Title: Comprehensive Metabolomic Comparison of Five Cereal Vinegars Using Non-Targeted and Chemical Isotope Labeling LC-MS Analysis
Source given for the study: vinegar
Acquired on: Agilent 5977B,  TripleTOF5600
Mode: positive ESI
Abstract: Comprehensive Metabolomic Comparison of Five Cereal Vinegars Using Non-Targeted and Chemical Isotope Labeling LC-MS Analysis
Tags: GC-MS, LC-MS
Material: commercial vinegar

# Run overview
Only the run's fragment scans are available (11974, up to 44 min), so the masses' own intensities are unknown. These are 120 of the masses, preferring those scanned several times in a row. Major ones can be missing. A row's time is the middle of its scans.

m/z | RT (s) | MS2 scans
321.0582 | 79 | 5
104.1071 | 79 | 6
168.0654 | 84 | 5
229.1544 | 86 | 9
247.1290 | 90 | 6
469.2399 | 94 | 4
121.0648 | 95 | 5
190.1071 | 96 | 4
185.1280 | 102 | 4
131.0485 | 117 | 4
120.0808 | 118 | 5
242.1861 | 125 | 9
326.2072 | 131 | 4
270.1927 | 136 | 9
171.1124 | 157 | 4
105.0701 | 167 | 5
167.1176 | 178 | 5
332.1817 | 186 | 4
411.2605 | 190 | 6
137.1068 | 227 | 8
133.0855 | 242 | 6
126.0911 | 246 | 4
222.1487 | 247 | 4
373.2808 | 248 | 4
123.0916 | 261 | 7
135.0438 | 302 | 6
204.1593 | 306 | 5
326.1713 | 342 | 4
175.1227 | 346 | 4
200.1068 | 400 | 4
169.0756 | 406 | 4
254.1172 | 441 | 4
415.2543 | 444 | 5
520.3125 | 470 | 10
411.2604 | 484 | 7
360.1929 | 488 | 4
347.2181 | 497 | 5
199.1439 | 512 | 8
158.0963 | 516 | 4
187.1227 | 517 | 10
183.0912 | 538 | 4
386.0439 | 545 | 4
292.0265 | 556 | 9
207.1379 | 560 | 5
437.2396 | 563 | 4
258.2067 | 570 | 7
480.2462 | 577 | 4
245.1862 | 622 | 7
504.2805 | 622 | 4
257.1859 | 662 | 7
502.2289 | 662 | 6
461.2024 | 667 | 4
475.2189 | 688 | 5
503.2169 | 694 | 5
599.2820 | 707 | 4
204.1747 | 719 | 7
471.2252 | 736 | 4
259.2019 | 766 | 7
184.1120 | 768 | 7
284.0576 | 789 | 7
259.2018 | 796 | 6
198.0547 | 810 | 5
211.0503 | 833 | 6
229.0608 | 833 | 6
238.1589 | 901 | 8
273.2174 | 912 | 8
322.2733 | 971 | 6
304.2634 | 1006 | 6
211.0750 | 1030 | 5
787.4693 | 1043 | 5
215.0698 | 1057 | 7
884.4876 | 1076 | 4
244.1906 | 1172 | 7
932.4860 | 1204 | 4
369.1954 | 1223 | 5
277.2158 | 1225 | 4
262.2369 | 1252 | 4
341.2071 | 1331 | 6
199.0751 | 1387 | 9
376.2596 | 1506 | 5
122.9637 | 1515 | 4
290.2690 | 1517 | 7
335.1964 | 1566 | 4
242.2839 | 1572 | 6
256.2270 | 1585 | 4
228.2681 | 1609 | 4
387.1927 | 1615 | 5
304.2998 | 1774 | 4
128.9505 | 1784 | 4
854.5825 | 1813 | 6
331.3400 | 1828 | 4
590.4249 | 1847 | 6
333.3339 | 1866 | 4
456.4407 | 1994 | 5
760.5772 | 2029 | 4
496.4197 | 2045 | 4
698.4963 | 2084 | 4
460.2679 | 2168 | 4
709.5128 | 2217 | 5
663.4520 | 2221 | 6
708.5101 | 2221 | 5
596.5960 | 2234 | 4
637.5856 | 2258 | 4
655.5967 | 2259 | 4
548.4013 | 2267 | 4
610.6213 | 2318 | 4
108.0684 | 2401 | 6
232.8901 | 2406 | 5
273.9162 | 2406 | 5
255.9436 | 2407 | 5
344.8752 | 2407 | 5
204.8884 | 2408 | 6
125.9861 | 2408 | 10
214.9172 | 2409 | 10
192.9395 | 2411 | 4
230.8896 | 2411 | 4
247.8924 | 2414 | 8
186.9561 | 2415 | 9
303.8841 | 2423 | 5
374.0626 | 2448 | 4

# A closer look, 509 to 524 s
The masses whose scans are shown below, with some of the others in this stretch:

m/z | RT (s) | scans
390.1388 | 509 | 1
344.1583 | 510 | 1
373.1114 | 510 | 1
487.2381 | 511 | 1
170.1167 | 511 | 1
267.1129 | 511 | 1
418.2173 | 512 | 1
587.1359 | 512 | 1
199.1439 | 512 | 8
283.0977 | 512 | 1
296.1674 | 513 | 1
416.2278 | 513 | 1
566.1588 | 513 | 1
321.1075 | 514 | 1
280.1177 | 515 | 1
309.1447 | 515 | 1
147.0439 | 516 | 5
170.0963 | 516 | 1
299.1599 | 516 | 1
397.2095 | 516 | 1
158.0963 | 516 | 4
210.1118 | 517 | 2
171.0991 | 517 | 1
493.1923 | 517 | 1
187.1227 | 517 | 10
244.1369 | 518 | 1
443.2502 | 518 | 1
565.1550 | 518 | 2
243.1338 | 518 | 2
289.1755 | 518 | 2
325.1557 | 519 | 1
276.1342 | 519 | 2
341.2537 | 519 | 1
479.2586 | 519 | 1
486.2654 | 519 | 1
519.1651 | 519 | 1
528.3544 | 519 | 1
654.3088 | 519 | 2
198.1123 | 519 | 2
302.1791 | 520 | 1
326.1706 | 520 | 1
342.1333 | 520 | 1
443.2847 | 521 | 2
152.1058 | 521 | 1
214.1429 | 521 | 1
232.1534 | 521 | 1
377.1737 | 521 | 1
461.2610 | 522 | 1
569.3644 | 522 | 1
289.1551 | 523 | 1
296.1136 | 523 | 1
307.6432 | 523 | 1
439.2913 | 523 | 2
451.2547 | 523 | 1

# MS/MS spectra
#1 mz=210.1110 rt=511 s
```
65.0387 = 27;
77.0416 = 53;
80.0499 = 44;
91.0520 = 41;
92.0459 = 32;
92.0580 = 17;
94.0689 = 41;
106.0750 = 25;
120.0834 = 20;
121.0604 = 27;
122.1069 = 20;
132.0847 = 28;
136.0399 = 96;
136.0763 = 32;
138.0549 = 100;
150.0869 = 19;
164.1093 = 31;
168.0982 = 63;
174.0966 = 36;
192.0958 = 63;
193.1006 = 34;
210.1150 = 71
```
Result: Small ions: 136.0763 C8H10NO+, 80.0499 C5H6N+, 65.0387 C5H5+. Possible markers: 136.0763 (tyrosine immonium).

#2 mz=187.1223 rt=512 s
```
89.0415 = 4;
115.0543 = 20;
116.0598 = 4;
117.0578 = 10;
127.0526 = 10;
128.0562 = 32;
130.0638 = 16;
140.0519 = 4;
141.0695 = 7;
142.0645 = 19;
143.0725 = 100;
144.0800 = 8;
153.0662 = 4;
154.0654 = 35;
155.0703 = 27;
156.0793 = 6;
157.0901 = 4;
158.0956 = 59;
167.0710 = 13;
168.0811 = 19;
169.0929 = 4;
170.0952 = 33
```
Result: [M+H]+ of C12H14N2; best candidate, uncertain: Tetrahydroharman, CC1NCCc2c1[nH]c1ccccc21.
Peak formulas, by exact mass: 115.0543 C9H7+; 141.0695 C11H9+; 142.0645 C10H8N+; 143.0725 C10H9N+•; 144.0800 C10H10N+; 158.0956 C11H12N+
Ranked candidates for C12H14N2 [M+H]+: Tetrahydroharman, CC1NCCc2c1[nH]c1ccccc21 60%; 1-methyl-2,3,4,5-tetrahydro-1H-pyrido[4,3-b]indole, CC1NCCc2[nH]c3ccccc3c21 6%; none of these 34%

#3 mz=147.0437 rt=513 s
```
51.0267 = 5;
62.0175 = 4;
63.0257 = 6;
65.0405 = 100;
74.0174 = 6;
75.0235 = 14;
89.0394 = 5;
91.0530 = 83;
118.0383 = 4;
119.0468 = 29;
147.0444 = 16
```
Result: The ion is C9H7O2+. A better scan would help confirm this.

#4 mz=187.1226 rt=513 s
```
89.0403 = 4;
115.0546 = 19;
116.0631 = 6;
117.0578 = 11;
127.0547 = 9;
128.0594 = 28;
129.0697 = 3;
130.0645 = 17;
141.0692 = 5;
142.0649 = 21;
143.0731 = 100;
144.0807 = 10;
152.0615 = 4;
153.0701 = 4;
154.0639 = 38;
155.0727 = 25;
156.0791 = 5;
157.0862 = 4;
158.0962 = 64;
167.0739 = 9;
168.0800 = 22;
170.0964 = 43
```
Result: [M+H]+ of C12H14N2; best candidate, uncertain: Tetrahydroharman, CC1NCCc2c1[nH]c1ccccc21.
Peak formulas, by exact mass: 115.0546 C9H7+; 117.0578 C8H7N+•; 127.0547 C10H7+; 130.0645 C9H8N+; 141.0692 C11H9+; 142.0649 C10H8N+; 143.0731 C10H9N+•; 144.0807 C10H10N+; 155.0727 C11H9N+•; 158.0962 C11H12N+; 170.0964 C12H12N+
Ranked candidates for C12H14N2 [M+H]+: Tetrahydroharman, CC1NCCc2c1[nH]c1ccccc21 62%; 1-methyl-2,3,4,5-tetrahydro-1H-pyrido[4,3-b]indole, CC1NCCc2[nH]c3ccccc3c21 6%; none of these 32%

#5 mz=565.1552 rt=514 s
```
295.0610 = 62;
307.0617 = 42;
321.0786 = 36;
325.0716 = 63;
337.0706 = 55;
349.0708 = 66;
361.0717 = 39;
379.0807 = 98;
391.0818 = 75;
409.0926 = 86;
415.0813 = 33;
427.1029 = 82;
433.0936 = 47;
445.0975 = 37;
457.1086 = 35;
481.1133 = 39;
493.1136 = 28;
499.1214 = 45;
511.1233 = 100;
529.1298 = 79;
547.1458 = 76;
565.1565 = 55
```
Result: Putatively Isoschaftoside (C26H28O14, [M+H]+): O=c1cc(-c2ccc(O)cc2)oc2c(C3OC(CO)C(O)C(O)C3O)c(O)c(C3OCC(O)C(O)C3O)c(O)c12 Alternative with the same formula: Schaftoside (O=c1cc(-c2ccc(O)cc2)oc2c(C3OCC(O)C(O)C3O)c(O)c(C3OC(CO)C(O)C(O)C3O)c(O)c12).
Peak formulas, by exact mass: 295.0610 C17H11O5+; 307.0617 C18H11O5+; 325.0716 C18H13O6+; 337.0706 C19H13O6+; 427.1029 C22H19O9+; 433.0936 C24H17O8+; 445.0975 C18H21O13+; 481.1133 C25H21O10+; 493.1136 C26H21O10+; 499.1214 C25H23O11+; 511.1233 C26H23O11+; 547.1458 C26H27O13+; 565.1565 C26H29O14+ precursor

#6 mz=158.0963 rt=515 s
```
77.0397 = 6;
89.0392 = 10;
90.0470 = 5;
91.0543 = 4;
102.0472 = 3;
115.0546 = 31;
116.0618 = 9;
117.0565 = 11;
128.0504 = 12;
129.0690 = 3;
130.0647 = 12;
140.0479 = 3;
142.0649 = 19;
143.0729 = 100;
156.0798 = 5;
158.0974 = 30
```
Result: The ion is C11H12N+. May be an in-source fragment.
Peak formulas, by exact mass: 77.0397 C6H5+; 89.0392 C7H5+; 115.0546 C9H7+; 117.0565 C8H7N+•; 128.0504 C9H6N+; 130.0647 C9H8N+; 142.0649 C10H8N+; 143.0729 C10H9N+•; 158.0974 C11H12N+ precursor

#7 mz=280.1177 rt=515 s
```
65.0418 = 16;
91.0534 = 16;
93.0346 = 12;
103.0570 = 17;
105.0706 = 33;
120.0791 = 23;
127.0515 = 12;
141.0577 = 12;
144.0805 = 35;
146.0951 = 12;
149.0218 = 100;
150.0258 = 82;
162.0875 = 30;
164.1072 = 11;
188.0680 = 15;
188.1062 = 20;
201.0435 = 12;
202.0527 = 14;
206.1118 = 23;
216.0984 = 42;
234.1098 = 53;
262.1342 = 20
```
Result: C14H18NO5+; most likely C14H17NO5 as [M+H]+. No structure assigned.

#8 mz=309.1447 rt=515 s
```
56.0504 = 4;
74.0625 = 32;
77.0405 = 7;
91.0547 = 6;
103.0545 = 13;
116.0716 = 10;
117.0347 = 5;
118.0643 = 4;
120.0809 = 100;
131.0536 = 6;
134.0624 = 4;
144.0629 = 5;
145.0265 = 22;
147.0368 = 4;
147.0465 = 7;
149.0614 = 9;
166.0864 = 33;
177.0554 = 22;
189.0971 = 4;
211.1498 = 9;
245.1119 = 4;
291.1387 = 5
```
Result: C15H21N2O5+; most likely C15H20N2O5 as [M+H]+. No structure assigned.
Peak formulas, by exact mass: 56.0504 C3H6N+; 91.0547 C7H7+; 103.0545 C8H7+; 116.0716 C5H10NO2+; 117.0347 C8H5O+; 118.0643 C8H8N+; 120.0809 C8H10N+; 166.0864 C9H12NO2+; 177.0554 C10H9O3+; 245.1119 C10H17N2O5+

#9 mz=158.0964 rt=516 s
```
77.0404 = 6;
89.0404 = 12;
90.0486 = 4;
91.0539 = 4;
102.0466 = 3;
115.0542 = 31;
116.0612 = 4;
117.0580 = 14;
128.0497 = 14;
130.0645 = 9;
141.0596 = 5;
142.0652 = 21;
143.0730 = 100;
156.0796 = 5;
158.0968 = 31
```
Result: The ion is C11H12N+. May be an in-source fragment.
Peak formulas, by exact mass: 115.0542 C9H7+; 117.0580 C8H7N+•; 128.0497 C9H6N+; 130.0645 C9H8N+; 142.0652 C10H8N+; 143.0730 C10H9N+•; 158.0968 C11H12N+ precursor

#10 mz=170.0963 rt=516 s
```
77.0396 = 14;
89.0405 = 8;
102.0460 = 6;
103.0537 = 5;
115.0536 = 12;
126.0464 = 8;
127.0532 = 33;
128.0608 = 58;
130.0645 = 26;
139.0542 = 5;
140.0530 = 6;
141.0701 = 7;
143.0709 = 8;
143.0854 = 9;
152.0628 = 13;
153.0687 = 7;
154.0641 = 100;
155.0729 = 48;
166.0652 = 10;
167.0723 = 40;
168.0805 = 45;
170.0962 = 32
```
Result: Elutes with scan 2, and together they fit one molecule, C12H14N2, as [M+H]+ there and [M+H-NH3]+ here. So this ion is probably C12H12N+.

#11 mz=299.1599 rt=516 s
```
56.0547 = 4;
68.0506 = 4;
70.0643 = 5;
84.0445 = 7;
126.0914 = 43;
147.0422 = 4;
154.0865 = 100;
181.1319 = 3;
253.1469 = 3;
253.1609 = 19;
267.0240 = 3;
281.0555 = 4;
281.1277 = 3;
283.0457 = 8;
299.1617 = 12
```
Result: C14H23N2O5+; most likely C14H22N2O5 as [M+H]+. No structure assigned.
Peak formulas, by exact mass: 68.0506 C4H6N+; 70.0643 C4H8N+; 84.0445 C4H6NO+; 126.0914 C7H12NO+; 154.0865 C8H12NO2+; 299.1617 C14H23N2O5+ precursor

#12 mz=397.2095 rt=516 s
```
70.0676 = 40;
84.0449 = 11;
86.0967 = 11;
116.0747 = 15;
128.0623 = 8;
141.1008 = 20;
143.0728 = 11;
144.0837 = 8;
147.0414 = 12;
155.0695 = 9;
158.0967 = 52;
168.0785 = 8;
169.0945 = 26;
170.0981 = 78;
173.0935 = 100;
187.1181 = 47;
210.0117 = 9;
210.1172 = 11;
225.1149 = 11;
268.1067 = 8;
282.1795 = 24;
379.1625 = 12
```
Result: Small ions: 158.0967 C11H12N+, 86.0967 C5H12N+, 84.0449 C4H6NO+.

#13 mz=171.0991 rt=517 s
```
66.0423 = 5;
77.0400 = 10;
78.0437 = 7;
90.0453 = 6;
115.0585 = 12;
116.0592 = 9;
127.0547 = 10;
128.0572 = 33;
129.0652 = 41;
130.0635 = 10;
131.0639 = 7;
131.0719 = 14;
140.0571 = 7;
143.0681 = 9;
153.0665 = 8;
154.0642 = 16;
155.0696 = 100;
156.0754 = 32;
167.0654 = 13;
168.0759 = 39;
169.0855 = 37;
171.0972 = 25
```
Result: The ion is C12H12N+. What was isolated is the M+1 isotope of that ion.

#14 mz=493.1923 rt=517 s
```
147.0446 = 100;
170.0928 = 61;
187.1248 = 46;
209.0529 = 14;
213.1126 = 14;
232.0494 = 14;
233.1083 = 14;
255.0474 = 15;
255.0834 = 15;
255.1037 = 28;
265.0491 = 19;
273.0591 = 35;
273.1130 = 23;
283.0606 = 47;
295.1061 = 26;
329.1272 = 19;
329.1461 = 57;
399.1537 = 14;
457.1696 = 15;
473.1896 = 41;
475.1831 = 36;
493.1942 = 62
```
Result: C21H24F3N8O3+ fits the precursor's mass; [M+H]+ of C21H23F3N8O3. Structure not assigned.
Peak formulas, by exact mass: 187.1248 C9H16FN2O+; 213.1126 C12H13N4+; 273.1130 C17H13N4+; 399.1537 C20H18F3N6+; 457.1696 C21H20F3N8O+; 473.1896 C21H23F2N8O3+; 475.1831 C21H22F3N8O2+; 493.1942 C21H24F3N8O3+ precursor

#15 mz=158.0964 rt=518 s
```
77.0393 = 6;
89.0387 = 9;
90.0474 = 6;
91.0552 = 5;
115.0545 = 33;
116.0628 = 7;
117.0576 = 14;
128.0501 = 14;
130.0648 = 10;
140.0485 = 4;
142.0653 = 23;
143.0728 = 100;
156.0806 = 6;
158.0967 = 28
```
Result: The ion is C11H12N+. May be an in-source fragment.
Peak formulas, by exact mass: 77.0393 C6H5+; 89.0387 C7H5+; 91.0552 C7H7+; 115.0545 C9H7+; 117.0576 C8H7N+•; 128.0501 C9H6N+; 130.0648 C9H8N+; 142.0653 C10H8N+; 143.0728 C10H9N+•; 158.0967 C11H12N+ precursor

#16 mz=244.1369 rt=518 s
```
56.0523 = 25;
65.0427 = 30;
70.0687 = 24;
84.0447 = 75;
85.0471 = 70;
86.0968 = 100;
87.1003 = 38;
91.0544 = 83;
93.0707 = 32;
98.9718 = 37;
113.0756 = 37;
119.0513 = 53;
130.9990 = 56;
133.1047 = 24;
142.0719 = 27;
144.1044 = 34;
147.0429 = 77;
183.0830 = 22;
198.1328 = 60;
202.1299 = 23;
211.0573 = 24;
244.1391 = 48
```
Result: Tentative composition C11H19N2O4+. What was isolated is the M+1 isotope of that ion.

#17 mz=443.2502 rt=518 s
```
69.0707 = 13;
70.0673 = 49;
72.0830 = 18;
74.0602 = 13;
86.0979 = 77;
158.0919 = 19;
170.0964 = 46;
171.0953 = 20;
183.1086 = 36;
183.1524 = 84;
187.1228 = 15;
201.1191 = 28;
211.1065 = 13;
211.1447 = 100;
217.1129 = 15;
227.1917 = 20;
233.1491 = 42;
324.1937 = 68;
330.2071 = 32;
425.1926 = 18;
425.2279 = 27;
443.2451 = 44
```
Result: Tentative composition C20H35N4O7+.
Peak formulas, by exact mass: 69.0707 C5H9+; 74.0602 C3H8NO+; 158.0919 C6H12N3O2+; 170.0964 C12H12N+; 183.1086 C4H15N4O4+; 187.1228 C12H15N2+; 211.1447 C11H19N2O2+; 233.1491 C10H21N2O4+; 330.2071 C18H26N4O2+•

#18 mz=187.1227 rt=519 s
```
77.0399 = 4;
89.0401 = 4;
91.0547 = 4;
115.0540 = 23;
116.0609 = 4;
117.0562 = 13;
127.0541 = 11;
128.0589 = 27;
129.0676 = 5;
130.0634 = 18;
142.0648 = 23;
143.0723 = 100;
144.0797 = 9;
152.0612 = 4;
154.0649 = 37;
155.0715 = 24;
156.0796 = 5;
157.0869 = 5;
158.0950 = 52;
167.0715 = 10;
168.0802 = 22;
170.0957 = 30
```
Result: The ion is C12H15N2+. This ion alone may not settle the call.

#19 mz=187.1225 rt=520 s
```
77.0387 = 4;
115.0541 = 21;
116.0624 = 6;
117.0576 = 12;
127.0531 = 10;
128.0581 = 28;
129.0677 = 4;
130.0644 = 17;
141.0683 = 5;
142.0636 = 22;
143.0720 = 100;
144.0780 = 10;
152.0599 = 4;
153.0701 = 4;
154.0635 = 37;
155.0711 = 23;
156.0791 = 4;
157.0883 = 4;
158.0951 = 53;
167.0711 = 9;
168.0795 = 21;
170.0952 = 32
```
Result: The ion is C12H15N2+. This ion alone may not settle the call.

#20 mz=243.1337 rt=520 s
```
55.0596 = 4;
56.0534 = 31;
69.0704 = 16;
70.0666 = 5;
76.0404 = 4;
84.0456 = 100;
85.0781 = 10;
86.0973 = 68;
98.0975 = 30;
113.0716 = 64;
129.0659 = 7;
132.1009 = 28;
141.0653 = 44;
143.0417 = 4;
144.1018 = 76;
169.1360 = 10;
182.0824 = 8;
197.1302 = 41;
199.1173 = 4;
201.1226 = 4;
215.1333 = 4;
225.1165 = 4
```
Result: The ion is C11H19N2O4+.
Peak formulas, by exact mass: 69.0704 C5H9+; 76.0404 C2H6NO2+; 84.0456 C4H6NO+; 86.0973 C5H12N+; 98.0975 C6H12N+; 113.0716 C5H9N2O+; 129.0659 C5H9N2O2+; 141.0653 C6H9N2O2+; 144.1018 C7H14NO2+; 182.0824 C9H12NO3+; 197.1302 C10H17N2O2+; 201.1226 C9H17N2O3+

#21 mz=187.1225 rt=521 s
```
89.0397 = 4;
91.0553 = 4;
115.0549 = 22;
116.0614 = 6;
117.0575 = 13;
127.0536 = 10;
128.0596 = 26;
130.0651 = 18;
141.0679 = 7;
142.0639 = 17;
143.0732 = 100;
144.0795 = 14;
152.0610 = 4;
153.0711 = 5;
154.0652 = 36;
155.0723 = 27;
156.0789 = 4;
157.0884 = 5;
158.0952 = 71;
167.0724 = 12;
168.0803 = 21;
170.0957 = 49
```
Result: [M+H]+ of C12H14N2; best candidate, uncertain: Tetrahydroharman, CC1NCCc2c1[nH]c1ccccc21.
Peak formulas, by exact mass: 115.0549 C9H7+; 117.0575 C8H7N+•; 127.0536 C10H7+; 130.0651 C9H8N+; 143.0732 C10H9N+•; 155.0723 C11H9N+•; 170.0957 C12H12N+
Ranked candidates for C12H14N2 [M+H]+: Tetrahydroharman, CC1NCCc2c1[nH]c1ccccc21 62%; 1-methyl-2,3,4,5-tetrahydro-1H-pyrido[4,3-b]indole, CC1NCCc2[nH]c3ccccc3c21 6%; none of these 32%

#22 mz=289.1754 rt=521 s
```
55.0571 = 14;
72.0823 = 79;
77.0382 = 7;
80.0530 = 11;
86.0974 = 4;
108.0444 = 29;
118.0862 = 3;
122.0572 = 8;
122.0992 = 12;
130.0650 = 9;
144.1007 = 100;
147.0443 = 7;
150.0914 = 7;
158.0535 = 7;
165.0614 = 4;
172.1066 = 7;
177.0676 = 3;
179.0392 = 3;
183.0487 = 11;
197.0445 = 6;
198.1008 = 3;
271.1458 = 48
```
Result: Small ions: 77.0382 C6H5+.

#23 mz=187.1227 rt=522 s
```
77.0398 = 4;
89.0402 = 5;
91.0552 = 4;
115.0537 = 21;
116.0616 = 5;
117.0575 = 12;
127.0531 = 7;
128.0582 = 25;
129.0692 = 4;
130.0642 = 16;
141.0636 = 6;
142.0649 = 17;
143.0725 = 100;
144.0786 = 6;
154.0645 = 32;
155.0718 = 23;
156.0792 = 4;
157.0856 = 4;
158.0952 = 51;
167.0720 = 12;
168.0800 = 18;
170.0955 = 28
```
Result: [M+H]+ of C12H14N2; best candidate, uncertain: Tetrahydroharman, CC1NCCc2c1[nH]c1ccccc21.
Peak formulas, by exact mass: 77.0398 C6H5+; 91.0552 C7H7+; 115.0537 C9H7+; 117.0575 C8H7N+•; 129.0692 C10H9+; 142.0649 C10H8N+; 143.0725 C10H9N+•; 170.0955 C12H12N+
Ranked candidates for C12H14N2 [M+H]+: Tetrahydroharman, CC1NCCc2c1[nH]c1ccccc21 61%; 1-methyl-2,3,4,5-tetrahydro-1H-pyrido[4,3-b]indole, CC1NCCc2[nH]c3ccccc3c21 6%; none of these 33%

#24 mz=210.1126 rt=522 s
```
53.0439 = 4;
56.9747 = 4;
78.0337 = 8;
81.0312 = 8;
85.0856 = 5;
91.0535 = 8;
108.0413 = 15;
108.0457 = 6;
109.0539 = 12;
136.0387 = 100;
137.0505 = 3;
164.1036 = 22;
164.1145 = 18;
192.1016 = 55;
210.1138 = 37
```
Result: C11H16NO3+; most likely C11H15NO3 as [M+H]+. No structure assigned.
Peak formulas, by exact mass: 78.0337 C5H4N+; 91.0535 C7H7+; 108.0457 C6H6NO+; 136.0387 C7H6NO2+; 192.1016 C11H14NO2+; 210.1138 C11H16NO3+ precursor
Ranked candidates for C11H15NO3 [M+H]+: 3-(butylamino)-4-hydroxybenzoic acid, CCCCNc1cc(C(=O)O)ccc1O 10%; none of these 90%

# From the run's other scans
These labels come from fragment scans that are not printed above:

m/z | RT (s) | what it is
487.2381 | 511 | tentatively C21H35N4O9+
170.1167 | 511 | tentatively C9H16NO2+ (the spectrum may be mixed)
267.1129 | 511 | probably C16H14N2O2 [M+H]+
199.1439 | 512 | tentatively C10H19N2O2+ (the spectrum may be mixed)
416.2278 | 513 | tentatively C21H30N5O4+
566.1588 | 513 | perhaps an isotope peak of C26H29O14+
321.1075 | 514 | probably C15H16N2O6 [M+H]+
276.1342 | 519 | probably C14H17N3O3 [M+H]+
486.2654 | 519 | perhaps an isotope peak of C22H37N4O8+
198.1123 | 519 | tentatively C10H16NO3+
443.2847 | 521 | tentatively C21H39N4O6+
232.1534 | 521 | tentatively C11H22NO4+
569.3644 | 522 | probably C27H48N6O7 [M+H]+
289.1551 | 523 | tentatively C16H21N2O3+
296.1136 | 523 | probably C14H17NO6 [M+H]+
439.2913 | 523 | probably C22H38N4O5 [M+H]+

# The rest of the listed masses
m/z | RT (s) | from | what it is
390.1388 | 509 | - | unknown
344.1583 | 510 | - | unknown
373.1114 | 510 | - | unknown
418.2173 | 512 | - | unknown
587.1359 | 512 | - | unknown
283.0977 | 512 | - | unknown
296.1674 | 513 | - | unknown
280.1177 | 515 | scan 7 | probably C14H17NO5 [M+H]+
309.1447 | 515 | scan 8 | probably C15H20N2O5 [M+H]+
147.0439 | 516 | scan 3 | probably C9H7O2+
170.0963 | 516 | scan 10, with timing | probably [M+H-NH3]+ of the molecule that gives 187.1227 (tentatively Tetrahydroharman)
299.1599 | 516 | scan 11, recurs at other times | probably C14H22N2O5 [M+H]+ (perhaps background, or a peak's tail)
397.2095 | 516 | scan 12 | unknown
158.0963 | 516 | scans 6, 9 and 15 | C11H12N+
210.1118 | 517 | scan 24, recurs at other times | probably C11H15NO3 [M+H]+ (perhaps background, or a peak's tail)
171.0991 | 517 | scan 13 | perhaps an isotope peak of C12H12N+
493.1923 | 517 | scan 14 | probably C21H23F3N8O3 [M+H]+
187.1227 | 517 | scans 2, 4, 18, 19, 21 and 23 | tentatively Tetrahydroharman, C12H14N2 [M+H]+
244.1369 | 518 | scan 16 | perhaps an isotope peak of C11H19N2O4+
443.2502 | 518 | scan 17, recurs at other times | tentatively C20H35N4O7+ (perhaps background, or a peak's tail)
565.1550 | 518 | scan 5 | putatively Isoschaftoside or an isomer, C26H28O14 [M+H]+
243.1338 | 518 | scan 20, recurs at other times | C11H19N2O4+ (perhaps background, or a peak's tail)
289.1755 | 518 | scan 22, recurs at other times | unknown (perhaps background, or a peak's tail)
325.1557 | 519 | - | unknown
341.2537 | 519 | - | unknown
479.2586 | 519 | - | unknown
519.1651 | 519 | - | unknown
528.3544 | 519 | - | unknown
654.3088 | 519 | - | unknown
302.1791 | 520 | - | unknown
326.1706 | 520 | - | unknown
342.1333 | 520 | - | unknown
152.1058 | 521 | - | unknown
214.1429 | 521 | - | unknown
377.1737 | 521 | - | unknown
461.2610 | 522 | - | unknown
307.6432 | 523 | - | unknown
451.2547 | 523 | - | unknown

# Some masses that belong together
- At 517 s, 2 masses probably come from one molecule, tentatively Tetrahydroharman (C12H14N2): 187.1227 [M+H]+ and 170.0963 [M+H-NH3]+.